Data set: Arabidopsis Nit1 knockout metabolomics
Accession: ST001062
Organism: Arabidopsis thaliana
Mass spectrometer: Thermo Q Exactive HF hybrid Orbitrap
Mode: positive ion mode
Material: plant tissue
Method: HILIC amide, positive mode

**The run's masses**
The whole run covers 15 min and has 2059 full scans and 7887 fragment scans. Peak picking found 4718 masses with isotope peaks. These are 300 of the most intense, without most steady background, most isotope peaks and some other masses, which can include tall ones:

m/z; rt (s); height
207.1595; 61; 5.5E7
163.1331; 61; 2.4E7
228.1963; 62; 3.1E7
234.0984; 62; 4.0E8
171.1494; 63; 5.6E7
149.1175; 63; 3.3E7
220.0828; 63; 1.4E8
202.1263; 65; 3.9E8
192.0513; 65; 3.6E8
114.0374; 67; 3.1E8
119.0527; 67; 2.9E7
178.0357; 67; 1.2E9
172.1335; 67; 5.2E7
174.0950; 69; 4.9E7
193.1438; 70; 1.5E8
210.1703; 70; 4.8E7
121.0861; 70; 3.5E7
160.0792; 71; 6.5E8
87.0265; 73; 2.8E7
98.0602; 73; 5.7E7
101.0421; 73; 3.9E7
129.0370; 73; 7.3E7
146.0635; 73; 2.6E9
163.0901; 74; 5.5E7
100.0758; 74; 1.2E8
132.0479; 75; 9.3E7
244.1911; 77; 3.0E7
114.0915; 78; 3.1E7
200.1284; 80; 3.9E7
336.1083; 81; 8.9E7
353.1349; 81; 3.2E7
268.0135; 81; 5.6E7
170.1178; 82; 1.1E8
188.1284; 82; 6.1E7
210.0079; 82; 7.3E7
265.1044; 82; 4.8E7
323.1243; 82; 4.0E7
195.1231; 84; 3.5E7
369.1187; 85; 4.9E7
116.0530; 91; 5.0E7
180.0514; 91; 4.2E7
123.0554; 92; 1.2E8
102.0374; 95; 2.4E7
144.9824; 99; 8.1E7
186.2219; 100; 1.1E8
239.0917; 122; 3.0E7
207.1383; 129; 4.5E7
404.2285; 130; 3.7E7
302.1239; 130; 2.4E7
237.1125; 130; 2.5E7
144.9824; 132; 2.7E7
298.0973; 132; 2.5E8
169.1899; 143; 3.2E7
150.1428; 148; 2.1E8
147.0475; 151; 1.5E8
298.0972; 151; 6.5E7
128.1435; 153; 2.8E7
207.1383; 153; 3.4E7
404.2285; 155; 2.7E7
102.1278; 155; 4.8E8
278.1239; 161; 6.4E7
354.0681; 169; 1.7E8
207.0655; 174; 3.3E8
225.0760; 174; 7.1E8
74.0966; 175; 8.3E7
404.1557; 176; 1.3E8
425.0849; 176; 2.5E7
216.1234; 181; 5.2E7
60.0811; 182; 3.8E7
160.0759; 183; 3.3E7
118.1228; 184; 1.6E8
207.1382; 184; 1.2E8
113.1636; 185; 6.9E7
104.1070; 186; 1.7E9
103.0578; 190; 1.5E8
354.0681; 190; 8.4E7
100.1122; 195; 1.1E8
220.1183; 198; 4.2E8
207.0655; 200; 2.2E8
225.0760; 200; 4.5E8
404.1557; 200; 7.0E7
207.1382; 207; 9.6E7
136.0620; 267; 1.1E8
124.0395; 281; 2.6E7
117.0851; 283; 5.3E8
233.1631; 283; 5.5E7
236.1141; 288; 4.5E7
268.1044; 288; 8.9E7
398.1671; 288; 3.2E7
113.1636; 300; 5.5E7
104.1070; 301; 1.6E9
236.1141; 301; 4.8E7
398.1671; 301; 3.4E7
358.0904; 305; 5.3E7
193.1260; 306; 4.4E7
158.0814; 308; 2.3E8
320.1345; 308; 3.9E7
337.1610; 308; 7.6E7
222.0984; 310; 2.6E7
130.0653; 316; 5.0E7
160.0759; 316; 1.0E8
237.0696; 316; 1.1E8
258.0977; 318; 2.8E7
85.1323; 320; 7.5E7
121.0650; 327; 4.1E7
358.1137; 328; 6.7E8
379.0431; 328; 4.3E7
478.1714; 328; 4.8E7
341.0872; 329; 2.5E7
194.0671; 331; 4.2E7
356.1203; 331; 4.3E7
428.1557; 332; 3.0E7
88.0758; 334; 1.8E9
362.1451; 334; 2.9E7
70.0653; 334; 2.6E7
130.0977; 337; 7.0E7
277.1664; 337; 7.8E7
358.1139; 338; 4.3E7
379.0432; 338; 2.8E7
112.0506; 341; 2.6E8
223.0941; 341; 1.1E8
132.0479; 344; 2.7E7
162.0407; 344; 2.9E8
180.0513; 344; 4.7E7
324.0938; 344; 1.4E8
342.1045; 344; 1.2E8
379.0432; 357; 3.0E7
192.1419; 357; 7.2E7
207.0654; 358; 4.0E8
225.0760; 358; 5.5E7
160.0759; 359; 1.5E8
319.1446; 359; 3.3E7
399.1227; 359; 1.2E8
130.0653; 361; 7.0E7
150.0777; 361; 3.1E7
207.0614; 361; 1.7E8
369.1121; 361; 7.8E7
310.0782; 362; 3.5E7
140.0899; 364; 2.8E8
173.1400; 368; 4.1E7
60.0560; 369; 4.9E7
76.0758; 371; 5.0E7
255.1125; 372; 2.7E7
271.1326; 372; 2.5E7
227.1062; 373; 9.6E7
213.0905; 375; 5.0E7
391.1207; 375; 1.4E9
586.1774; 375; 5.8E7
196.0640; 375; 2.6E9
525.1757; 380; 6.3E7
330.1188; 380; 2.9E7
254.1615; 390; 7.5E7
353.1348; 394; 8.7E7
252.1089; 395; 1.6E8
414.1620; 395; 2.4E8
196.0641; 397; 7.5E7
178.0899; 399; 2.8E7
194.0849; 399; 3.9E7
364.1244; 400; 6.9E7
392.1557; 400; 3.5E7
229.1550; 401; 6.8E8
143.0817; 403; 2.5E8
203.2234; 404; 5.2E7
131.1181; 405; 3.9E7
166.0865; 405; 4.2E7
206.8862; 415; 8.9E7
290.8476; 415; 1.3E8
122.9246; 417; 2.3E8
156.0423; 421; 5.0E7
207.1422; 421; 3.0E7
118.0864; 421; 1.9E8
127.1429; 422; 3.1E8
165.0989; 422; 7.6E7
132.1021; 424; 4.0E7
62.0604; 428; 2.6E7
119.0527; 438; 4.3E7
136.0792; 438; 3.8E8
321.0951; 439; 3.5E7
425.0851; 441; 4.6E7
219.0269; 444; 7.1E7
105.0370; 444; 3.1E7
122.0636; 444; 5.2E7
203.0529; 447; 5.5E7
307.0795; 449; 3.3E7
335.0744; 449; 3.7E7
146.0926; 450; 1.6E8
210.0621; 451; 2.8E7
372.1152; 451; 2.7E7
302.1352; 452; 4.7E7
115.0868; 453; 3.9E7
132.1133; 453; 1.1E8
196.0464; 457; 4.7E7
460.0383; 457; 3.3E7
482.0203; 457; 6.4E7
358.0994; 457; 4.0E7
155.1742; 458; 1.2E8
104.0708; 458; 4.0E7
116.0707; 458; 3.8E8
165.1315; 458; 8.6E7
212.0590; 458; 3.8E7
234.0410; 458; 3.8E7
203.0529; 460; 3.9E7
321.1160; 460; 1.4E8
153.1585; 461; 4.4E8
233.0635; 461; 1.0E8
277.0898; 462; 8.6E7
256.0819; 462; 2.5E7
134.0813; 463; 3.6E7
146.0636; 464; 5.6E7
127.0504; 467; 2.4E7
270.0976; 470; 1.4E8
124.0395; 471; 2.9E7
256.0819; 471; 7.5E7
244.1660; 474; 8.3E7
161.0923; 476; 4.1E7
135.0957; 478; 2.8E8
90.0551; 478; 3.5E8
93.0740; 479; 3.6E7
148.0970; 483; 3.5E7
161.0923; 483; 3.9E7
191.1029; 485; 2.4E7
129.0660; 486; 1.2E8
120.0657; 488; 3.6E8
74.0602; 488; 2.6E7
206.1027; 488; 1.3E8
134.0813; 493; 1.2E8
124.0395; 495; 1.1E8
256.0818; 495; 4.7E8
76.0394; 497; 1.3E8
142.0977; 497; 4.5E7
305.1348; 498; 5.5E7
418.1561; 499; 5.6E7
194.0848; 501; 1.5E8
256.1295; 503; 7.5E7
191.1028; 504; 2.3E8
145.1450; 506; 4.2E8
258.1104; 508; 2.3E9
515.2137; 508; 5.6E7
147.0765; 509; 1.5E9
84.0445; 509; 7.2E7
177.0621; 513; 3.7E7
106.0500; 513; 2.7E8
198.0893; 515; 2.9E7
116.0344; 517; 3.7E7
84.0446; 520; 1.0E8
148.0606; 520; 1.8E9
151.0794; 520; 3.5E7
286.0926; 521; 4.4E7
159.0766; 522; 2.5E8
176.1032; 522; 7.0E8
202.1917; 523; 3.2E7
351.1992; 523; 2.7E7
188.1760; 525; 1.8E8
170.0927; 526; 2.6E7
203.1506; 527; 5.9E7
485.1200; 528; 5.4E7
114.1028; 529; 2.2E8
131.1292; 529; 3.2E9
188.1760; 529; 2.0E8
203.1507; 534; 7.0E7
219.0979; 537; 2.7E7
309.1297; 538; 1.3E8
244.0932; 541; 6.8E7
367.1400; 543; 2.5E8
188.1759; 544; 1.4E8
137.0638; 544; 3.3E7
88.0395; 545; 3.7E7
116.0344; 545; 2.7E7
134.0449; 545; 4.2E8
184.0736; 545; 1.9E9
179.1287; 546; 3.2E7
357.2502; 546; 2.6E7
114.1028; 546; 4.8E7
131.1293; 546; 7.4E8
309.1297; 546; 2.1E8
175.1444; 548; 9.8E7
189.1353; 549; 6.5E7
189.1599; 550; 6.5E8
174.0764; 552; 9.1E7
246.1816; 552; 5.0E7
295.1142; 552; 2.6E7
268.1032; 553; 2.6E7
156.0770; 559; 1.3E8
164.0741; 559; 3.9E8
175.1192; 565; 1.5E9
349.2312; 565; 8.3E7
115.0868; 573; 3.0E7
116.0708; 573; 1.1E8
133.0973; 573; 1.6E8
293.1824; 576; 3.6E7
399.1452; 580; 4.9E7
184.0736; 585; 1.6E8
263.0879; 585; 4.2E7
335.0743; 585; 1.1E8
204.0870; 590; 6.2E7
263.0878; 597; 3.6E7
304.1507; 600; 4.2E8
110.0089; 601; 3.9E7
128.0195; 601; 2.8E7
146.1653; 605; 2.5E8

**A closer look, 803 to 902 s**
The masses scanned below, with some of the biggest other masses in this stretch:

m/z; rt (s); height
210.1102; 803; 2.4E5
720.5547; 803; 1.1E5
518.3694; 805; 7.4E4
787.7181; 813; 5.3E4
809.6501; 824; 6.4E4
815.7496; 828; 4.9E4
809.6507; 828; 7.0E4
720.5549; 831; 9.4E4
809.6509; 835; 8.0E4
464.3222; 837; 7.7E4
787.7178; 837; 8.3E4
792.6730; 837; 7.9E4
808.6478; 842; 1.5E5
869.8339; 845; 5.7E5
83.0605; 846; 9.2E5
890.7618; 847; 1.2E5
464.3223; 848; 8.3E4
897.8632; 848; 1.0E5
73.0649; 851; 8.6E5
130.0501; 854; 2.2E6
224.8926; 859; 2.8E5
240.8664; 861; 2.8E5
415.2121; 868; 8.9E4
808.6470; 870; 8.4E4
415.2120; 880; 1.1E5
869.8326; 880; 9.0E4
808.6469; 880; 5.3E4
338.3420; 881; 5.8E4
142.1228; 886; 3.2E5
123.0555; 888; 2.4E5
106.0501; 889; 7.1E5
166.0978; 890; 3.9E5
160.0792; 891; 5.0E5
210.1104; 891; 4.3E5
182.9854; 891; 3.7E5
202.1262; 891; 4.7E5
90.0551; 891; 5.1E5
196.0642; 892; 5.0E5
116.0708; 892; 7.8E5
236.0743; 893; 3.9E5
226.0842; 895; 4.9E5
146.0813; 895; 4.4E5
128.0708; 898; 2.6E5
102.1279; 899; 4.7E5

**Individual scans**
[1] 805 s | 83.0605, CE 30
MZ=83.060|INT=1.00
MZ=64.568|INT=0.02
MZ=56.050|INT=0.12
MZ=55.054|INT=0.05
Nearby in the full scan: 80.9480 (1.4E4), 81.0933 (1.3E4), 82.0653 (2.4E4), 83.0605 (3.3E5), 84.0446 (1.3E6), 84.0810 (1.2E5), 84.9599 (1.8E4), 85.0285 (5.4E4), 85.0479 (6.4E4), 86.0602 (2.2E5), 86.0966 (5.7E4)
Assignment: Ion C4H7N2+, likely [M+H]+ of C4H6N2; structure open.
Peak formulas, by exact mass:
  56.050 C3H6N+ (HCN lost)
  83.060 precursor
Ranked candidates for C4H6N2 [M+H]+:
  Fomepizole, Cc1cn[nH]c1: 0.21
  4-methylimidazole, Cc1cnc[nH]1: 0.05
  N-methylpyrazole, Cn1cccn1: 0.04
  5-methyl-1H-pyrazole, Cc1ccn[nH]1: 0.03
  1-Methylimidazole, Cn1ccnc1: 0.03
  not listed: 0.64

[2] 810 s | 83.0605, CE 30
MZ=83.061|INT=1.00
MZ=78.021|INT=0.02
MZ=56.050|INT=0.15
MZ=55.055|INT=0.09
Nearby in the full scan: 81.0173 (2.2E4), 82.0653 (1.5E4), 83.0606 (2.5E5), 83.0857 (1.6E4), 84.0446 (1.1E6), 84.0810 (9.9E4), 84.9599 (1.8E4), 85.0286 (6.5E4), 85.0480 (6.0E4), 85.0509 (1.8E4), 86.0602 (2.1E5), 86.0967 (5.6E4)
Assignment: Ion C4H7N2+, likely [M+H]+ of C4H6N2; structure open.
Peak formulas, by exact mass:
  56.050 C3H6N+ (HCN lost)
  83.061 precursor
Ranked candidates for C4H6N2 [M+H]+:
  Fomepizole, Cc1cn[nH]c1: 0.15
  4-methylimidazole, Cc1cnc[nH]1: 0.04
  1-Methylimidazole, Cn1ccnc1: 0.04
  not listed: 0.77

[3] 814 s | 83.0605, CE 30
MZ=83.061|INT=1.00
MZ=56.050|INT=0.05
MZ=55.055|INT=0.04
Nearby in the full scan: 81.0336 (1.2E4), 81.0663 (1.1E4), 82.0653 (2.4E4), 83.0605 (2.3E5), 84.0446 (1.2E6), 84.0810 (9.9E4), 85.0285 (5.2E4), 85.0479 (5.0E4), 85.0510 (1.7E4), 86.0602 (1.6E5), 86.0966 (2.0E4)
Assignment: Ion C4H7N2+, likely [M+H]+ of C4H6N2; structure open.
Peak formulas, by exact mass:
  56.050 C3H6N+ (HCN lost)
  83.061 precursor
Ranked candidates for C4H6N2 [M+H]+:
  Fomepizole, Cc1cn[nH]c1: 0.10
  4-methylimidazole, Cc1cnc[nH]1: 0.05
  N-methylpyrazole, Cn1cccn1: 0.04
  5-methyl-1H-pyrazole, Cc1ccn[nH]1: 0.03
  1-Methylimidazole, Cn1ccnc1: 0.03
  not listed: 0.75

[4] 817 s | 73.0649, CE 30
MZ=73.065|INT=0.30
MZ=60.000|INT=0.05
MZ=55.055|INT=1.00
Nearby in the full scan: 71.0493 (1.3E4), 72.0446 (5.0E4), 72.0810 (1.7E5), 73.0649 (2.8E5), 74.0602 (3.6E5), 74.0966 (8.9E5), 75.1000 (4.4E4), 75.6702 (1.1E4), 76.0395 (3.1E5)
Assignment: Ion formula C4H9O+; adduct and structure open.
Peak formulas, by exact mass:
  55.055 C4H7+ (H2O lost)
  73.065 precursor
Ranked candidates for C4H8O [M+H]+:
  2-methylpropanal, CC(C)C=O: 0.14
  Butanone, CCC(C)=O: 0.08
  Butanal, CCCC=O: 0.04
  not listed: 0.74

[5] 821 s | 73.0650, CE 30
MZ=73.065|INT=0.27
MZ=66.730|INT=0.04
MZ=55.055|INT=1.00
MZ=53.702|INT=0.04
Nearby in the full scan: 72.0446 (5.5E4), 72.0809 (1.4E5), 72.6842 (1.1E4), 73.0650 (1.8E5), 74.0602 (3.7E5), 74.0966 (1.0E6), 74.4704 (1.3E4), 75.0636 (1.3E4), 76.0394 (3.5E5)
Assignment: Ion C4H9O+, likely [M+H]+ of C4H8O; structure open. Likely class: Organooxygen compounds. This scan alone may not settle the call.
Peak formulas, by exact mass:
  55.055 C4H7+ (H2O lost)
  73.065 precursor
Ranked candidates for C4H8O [M+H]+:
  Butanone, CCC(C)=O: 0.42
  2-methylpropanal, CC(C)C=O: 0.10
  not listed: 0.48

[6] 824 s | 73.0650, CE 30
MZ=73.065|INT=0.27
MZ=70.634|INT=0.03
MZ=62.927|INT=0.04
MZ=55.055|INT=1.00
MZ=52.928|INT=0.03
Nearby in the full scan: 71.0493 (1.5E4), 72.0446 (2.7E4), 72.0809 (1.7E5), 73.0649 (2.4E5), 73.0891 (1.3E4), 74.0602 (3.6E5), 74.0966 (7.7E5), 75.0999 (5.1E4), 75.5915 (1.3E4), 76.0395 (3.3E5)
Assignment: Ion formula C4H9O+; adduct and structure open.
Peak formulas, by exact mass:
  55.055 C4H7+ (H2O lost)
  73.065 precursor
Ranked candidates for C4H8O [M+H]+:
  2-methylpropanal, CC(C)C=O: 0.14
  Butanone, CCC(C)=O: 0.07
  Butanal, CCCC=O: 0.04
  not listed: 0.75

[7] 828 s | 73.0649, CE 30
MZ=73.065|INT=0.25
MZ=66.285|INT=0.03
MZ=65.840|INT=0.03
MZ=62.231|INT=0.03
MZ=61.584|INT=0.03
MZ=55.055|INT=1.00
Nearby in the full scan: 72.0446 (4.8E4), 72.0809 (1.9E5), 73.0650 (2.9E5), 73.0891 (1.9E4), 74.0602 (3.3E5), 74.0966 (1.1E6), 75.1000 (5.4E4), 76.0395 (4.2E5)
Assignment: Ion formula C4H9O+; adduct and structure open. This scan alone may not settle the call.
Peak formulas, by exact mass:
  55.055 C4H7+ (H2O lost)
  73.065 precursor
Ranked candidates for C4H8O [M+H]+:
  2-methylpropanal, CC(C)C=O: 0.13
  Butanone, CCC(C)=O: 0.07
  Butanal, CCCC=O: 0.03
  not listed: 0.77

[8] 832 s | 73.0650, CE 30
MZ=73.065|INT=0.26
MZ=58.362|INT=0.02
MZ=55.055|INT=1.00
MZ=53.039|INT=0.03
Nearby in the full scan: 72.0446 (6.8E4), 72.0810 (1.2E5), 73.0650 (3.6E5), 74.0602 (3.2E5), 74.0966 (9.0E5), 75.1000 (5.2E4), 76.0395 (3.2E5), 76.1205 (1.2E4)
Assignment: Ion formula C4H9O+; adduct and structure open.
Peak formulas, by exact mass:
  55.055 C4H7+ (H2O lost)
  73.065 precursor
Ranked candidates for C4H8O [M+H]+:
  2-methylpropanal, CC(C)C=O: 0.14
  Butanone, CCC(C)=O: 0.08
  Butanal, CCCC=O: 0.04
  not listed: 0.74

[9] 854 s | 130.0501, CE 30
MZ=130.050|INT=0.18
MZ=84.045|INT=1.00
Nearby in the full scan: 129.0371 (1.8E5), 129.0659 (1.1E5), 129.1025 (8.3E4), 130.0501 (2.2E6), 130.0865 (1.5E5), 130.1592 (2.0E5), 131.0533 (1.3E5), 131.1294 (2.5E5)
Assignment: Ion C5H8NO3+, likely [M+H]+ of C5H7NO3; structure open.
Peak formulas, by exact mass:
  84.045 C4H6NO+ (CH2O2 lost)
  130.050 precursor
Ranked candidates for C5H7NO3 [M+H]+:
  Pyroglutamic acid, O=C1CCC(C(=O)O)N1: 0.30
  not listed: 0.70

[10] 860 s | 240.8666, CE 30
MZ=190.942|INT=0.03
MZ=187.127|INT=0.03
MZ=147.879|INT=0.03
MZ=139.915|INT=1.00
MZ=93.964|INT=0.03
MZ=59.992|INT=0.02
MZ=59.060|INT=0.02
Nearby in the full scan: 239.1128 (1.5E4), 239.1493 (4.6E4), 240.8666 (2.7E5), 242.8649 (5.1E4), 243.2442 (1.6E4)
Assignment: Reads as inorganic or metal-containing ion.

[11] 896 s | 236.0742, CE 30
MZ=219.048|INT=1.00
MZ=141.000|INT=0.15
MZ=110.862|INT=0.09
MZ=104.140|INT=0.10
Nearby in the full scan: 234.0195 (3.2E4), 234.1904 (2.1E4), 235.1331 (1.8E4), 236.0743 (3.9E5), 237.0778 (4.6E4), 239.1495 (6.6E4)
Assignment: Ion formula probably C12H14NO2S+.
Peak formulas, by exact mass:
  141.000 C6H5O2S+ (C6H9N lost)
  219.048 C12H11O2S+ (NH3 lost)

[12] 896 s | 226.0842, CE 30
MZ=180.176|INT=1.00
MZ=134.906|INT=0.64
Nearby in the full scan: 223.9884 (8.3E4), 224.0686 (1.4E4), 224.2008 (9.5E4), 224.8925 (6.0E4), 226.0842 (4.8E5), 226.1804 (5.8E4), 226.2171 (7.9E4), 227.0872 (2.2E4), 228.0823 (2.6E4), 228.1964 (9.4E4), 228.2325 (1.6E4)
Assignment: Ion formula C9H17KNO3+; adduct and structure open. This ion alone may not settle the call.

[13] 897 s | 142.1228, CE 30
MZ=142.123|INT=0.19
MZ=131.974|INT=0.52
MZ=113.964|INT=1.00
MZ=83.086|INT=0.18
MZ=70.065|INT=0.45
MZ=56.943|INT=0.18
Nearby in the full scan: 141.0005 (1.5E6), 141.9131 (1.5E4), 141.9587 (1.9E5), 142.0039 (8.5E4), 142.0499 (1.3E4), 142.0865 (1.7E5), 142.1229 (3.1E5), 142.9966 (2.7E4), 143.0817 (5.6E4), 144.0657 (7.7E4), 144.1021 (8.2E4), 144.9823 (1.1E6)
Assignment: Ion formula probably C8H16NO+. Much of the strong signal is not assigned to this ion. The spectrum may be mixed.

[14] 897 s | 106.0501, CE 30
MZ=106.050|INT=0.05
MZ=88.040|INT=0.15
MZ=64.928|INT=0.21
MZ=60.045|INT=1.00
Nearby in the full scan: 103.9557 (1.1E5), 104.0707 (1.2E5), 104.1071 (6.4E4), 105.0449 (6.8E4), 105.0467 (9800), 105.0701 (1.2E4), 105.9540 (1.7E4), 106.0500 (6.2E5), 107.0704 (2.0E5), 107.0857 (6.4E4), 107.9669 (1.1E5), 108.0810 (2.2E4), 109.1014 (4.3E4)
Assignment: Tentatively SERINE, NC(CO)C(=O)O (C3H7NO3, [M+H]+). Likely class: Carboxylic acids and derivatives.
Peak formulas, by exact mass:
  60.045 C2H6NO+ (CH2O2 lost)
  88.040 C3H6NO2+ (H2O lost)
  106.050 precursor
Ranked candidates for C3H7NO3 [M+H]+:
  SERINE, NC(CO)C(=O)O: 0.62
  not listed: 0.38

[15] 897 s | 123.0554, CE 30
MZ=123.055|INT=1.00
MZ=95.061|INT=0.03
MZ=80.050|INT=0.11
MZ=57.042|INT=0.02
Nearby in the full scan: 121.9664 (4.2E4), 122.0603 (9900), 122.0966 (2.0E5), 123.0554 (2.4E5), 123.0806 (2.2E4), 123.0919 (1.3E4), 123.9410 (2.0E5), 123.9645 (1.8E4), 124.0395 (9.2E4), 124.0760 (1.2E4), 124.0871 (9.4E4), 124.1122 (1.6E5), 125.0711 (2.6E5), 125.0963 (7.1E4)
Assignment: Ion C6H7N2O+, likely [M+H]+ of C6H6N2O; structure open.
Peak formulas, by exact mass:
  80.050 C5H6N+ (HNCO lost)
  95.061 C5H7N2+ (CO lost)
  123.055 precursor
Ranked candidates for C6H6N2O [M+H]+:
  Nicotinamide, NC(=O)c1cccnc1: 0.36
  Isonicotinamide, NC(=O)c1ccncc1: 0.14
  5-methyl-1,2-diazacyclohepta-4,6,7-trien-3-one, CC1=CC(=O)NN=C=C1: 0.09
  not listed: 0.41

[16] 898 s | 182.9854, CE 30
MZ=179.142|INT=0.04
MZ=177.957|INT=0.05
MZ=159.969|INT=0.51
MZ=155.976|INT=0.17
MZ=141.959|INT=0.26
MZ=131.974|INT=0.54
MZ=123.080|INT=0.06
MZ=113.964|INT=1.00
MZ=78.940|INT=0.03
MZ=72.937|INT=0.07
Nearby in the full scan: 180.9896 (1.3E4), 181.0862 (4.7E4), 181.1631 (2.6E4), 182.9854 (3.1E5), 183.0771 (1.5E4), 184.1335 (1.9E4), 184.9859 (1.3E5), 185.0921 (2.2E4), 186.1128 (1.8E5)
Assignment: Reads as inorganic or metal-containing ion.

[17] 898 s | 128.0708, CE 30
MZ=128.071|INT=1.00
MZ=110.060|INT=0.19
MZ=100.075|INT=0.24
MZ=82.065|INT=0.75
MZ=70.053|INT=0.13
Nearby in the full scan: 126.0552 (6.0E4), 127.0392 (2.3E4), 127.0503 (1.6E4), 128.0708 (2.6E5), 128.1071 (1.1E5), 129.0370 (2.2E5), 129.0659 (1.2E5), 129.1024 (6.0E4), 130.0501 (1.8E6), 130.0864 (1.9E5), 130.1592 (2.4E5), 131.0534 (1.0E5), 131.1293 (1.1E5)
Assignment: Ion C6H10NO2+, likely [M+H]+ of C6H9NO2; structure open.
Peak formulas, by exact mass:
  82.065 C5H8N+ (CH2O2 lost)
  100.075 C5H10NO+ (CO lost)
  110.060 C6H8NO+ (H2O lost)
  128.071 precursor

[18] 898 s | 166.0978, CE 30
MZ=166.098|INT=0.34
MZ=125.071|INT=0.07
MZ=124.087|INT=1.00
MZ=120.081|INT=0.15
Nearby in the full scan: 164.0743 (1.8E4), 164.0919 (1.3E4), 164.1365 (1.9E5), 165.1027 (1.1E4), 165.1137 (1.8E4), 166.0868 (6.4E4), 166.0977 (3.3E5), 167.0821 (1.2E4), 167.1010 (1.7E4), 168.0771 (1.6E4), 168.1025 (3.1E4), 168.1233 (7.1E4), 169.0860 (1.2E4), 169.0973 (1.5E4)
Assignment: Ion C8H12N3O+, likely [M+H]+ of C8H11N3O; structure open.
Peak formulas, by exact mass:
  124.087 C6H10N3+ (C2H2O lost)
  125.071 C6H9N2O+ (C2H3N lost)
  166.098 precursor

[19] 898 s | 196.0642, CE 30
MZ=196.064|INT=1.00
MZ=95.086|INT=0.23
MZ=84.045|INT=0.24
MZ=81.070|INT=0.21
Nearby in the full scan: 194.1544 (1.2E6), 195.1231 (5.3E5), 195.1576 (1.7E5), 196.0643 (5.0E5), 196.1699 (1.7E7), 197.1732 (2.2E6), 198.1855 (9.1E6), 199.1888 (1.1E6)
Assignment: Ion C6H14NO4S+, likely [M+H]+ of C6H13NO4S; structure open. This scan alone may not settle the call. The spectrum may be mixed.
Peak formulas, by exact mass:
  81.070 C6H9+
  84.045 C4H6NO+
  196.064 precursor
Ranked candidates for C6H13NO4S [M+H]+:
  MES, O=S(=O)(O)CCN1CCOCC1: 0.10
  not listed: 0.90

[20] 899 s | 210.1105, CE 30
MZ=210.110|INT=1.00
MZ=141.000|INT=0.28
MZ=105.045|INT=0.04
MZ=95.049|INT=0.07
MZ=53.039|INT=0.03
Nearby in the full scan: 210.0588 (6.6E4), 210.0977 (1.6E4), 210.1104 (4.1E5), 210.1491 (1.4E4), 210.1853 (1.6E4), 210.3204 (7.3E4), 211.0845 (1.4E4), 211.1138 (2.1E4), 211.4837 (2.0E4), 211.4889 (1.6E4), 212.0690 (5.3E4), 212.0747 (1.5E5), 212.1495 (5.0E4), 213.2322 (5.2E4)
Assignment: Ion formula C9H17NNaO3+; adduct and structure open. This ion alone may not settle the call.

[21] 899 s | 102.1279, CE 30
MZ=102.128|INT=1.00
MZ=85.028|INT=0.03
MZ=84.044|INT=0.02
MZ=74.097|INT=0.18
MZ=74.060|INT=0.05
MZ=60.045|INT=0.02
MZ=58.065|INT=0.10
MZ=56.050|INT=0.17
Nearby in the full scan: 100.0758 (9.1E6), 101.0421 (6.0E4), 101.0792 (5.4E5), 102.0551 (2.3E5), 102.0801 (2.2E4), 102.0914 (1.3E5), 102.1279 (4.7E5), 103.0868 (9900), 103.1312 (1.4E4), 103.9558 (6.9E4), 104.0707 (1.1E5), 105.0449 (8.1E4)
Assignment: Likely Triethylamine, CCN(CC)CC (C6H15N, [M+H]+). Likely class: Organonitrogen compounds.
Peak formulas, by exact mass:
  58.065 C3H8N+ (C3H8 lost)
  74.097 C4H12N+ (C2H4 lost)
  102.128 precursor
Ranked candidates for C6H15N [M+H]+:
  Triethylamine, CCN(CC)CC: 0.73
  not listed: 0.27

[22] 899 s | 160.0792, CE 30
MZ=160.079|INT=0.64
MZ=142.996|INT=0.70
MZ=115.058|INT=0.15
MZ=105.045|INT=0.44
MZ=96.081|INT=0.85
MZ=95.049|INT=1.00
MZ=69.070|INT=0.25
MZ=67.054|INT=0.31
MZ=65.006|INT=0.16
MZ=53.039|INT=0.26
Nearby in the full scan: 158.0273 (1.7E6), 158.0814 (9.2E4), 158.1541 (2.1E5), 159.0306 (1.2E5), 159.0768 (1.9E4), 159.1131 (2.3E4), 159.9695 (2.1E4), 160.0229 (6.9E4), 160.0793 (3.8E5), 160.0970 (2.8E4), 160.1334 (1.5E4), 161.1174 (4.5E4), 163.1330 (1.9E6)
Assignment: Tentatively 6-methylsulfinylhexanenitrile, C[S+]([O-])CCCCCC#N (C7H13NOS, [M+H]+).
Peak formulas, by exact mass:
  53.039 C4H5+
  65.006 CH5OS+ (C6H9N lost)
  67.054 C5H7+ (C2H7NOS lost)
  69.070 C5H9+ (C2H5NOS lost)
  95.049 C6H7O+
  96.081 C6H10N+ (CH4OS lost)
  115.058 C6H11S+ (CH3NO lost)
  160.079 precursor
Ranked candidates for C7H13NOS [M+H]+:
  6-methylsulfinylhexanenitrile, C[S+]([O-])CCCCCC#N: 0.52
  6-(methylthio)hexanenitrile oxide, CSCCCCCC#[N+][O-]: 0.07
  not listed: 0.41

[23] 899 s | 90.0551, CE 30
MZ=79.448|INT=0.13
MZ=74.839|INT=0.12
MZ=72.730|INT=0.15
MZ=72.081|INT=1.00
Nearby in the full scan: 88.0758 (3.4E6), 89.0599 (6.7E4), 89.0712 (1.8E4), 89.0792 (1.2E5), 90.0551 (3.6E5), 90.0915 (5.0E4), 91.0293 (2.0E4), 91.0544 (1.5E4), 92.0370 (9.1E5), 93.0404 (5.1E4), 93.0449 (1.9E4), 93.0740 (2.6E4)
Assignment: Ion formula C3H8NO2+; adduct and structure open. This scan alone may not settle the call. Much of the strong signal is not assigned to this ion.

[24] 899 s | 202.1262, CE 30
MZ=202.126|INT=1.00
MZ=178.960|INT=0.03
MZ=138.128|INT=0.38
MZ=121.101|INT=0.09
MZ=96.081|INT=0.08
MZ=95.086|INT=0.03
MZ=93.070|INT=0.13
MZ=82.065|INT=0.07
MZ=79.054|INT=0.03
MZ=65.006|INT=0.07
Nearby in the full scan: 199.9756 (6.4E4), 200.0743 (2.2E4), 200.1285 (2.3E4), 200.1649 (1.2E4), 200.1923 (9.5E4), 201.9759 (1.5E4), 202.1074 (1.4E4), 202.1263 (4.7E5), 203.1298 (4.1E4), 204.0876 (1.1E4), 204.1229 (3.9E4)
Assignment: Likely 9-methanesulfinylnonanenitrile, C[S+]([O-])CCCCCCCCC#N (C10H19NOS, [M+H]+). Likely class: Sulfoxides.
Peak formulas, by exact mass:
  65.006 CH5OS+
  79.054 C6H7+
  82.065 C5H8N+ from *CCCCC#N
  93.070 C7H9+
  95.086 C7H11+
  96.081 C6H10N+ from *CCCCCC#N
  121.101 C9H13+
  138.128 C9H16N+ from *CCCCCCCCC#N
  202.126 precursor
Ranked candidates for C10H19NOS [M+H]+:
  9-methanesulfinylnonanenitrile, C[S+]([O-])CCCCCCCCC#N: 0.78
  not listed: 0.22

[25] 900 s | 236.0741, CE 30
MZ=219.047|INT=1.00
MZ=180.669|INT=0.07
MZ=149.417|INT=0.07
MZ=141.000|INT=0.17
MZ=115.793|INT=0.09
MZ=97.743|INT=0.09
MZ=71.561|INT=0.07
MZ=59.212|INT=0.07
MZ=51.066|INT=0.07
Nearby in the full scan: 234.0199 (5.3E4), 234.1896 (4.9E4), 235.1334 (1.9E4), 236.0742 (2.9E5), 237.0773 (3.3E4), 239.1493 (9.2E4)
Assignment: Ion formula C12H14NO2S+; adduct and structure open.
Peak formulas, by exact mass:
  141.000 C6H5O2S+ (C6H9N lost)
  219.047 C12H11O2S+ (NH3 lost)

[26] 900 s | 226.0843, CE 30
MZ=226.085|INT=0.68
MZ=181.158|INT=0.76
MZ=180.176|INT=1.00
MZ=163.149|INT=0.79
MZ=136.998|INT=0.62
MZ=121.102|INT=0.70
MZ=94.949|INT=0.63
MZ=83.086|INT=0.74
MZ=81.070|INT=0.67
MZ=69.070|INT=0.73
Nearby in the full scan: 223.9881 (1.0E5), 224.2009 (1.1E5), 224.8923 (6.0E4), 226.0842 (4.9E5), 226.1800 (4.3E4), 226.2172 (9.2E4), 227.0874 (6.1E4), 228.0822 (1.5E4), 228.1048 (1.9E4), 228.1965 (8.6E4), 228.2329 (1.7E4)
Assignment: Ion formula C9H17KNO3+; adduct and structure open. This ion alone may not settle the call.

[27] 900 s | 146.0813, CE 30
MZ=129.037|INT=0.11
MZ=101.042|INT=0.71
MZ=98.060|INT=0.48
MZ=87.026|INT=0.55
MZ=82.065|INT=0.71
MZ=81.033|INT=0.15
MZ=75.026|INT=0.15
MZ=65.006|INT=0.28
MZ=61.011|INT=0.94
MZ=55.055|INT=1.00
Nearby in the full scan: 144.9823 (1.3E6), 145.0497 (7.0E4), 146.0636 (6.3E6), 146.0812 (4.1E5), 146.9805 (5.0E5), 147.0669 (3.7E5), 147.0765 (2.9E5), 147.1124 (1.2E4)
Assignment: [M+H]+ of C6H11NO3; a weak lead is N-Isobutyrylglycine, CC(C)C(=O)NCC(=O)O or something close to it. The spectrum may be mixed.

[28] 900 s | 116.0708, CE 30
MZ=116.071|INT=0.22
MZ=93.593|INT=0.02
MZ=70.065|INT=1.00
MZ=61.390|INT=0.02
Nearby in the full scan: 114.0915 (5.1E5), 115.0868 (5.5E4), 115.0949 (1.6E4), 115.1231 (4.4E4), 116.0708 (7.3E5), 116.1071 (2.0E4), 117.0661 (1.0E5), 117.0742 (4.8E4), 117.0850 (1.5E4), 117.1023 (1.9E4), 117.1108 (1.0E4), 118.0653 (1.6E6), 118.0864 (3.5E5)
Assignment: Ion C5H10NO2+, likely [M+H]+ of C5H9NO2; structure open. Likely class: Carboxylic acids and derivatives. This scan alone may not settle the call.
Peak formulas, by exact mass:
  70.065 C4H8N+ (CH2O2 lost)
  116.071 precursor
Ranked candidates for C5H9NO2 [M+H]+:
  Proline, O=C(O)C1CCCN1: 0.32
  not listed: 0.68

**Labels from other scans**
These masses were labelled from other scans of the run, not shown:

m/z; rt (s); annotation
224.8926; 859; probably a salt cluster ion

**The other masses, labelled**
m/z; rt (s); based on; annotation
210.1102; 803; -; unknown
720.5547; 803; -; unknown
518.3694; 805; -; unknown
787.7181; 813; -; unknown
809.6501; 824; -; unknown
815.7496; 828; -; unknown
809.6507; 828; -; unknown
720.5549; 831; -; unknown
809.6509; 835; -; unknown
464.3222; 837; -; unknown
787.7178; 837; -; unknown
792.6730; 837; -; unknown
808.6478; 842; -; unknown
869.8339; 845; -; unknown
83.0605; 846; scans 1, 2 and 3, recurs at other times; probably C4H6N2 [M+H]+ (perhaps background, or a peak's tail)
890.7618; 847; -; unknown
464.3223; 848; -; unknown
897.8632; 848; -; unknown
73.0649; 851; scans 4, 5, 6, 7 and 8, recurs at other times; probably C4H8O [M+H]+ (perhaps background, or a peak's tail)
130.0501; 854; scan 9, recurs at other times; probably C5H7NO3 [M+H]+ (perhaps background, or a peak's tail)
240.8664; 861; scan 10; probably an inorganic or metal-containing ion
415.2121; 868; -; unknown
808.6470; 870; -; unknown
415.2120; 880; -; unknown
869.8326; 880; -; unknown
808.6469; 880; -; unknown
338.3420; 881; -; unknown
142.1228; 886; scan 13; tentatively C8H16NO+ (the spectrum may be mixed)
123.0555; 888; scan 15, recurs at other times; probably C6H6N2O [M+H]+ (perhaps background, or a peak's tail)
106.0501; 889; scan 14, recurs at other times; tentatively SERINE, C3H7NO3 [M+H]+ (perhaps background, or a peak's tail)
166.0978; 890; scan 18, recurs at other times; probably C8H11N3O [M+H]+ (perhaps background, or a peak's tail)
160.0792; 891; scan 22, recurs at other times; tentatively 6-methylsulfinylhexanenitrile, C7H13NOS [M+H]+ (perhaps background, or a peak's tail)
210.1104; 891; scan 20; probably C9H17NNaO3+
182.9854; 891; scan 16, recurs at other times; probably an inorganic or metal-containing ion (perhaps background, or a peak's tail)
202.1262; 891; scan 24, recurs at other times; likely 9-methanesulfinylnonanenitrile, C10H19NOS [M+H]+ (perhaps background, or a peak's tail)
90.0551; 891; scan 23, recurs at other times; probably C3H8NO2+ (the spectrum may be mixed) (perhaps background, or a peak's tail)
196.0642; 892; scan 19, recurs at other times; probably C6H13NO4S [M+H]+ (the spectrum may be mixed) (perhaps background, or a peak's tail)
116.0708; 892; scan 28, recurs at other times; probably C5H9NO2 [M+H]+ (perhaps background, or a peak's tail)
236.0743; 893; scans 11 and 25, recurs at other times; tentatively C12H14NO2S+ (perhaps background, or a peak's tail)
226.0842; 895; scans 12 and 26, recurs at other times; probably C9H17KNO3+ (perhaps background, or a peak's tail)
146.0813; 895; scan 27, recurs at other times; tentatively N-Isobutyrylglycine or an isomer, C6H11NO3 [M+H]+ (the spectrum may be mixed) (perhaps background, or a peak's tail)
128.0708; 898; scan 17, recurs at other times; probably C6H9NO2 [M+H]+ (perhaps background, or a peak's tail)
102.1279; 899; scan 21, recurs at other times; likely Triethylamine, C6H15N [M+H]+, usually a lab contaminant (perhaps background, or a peak's tail)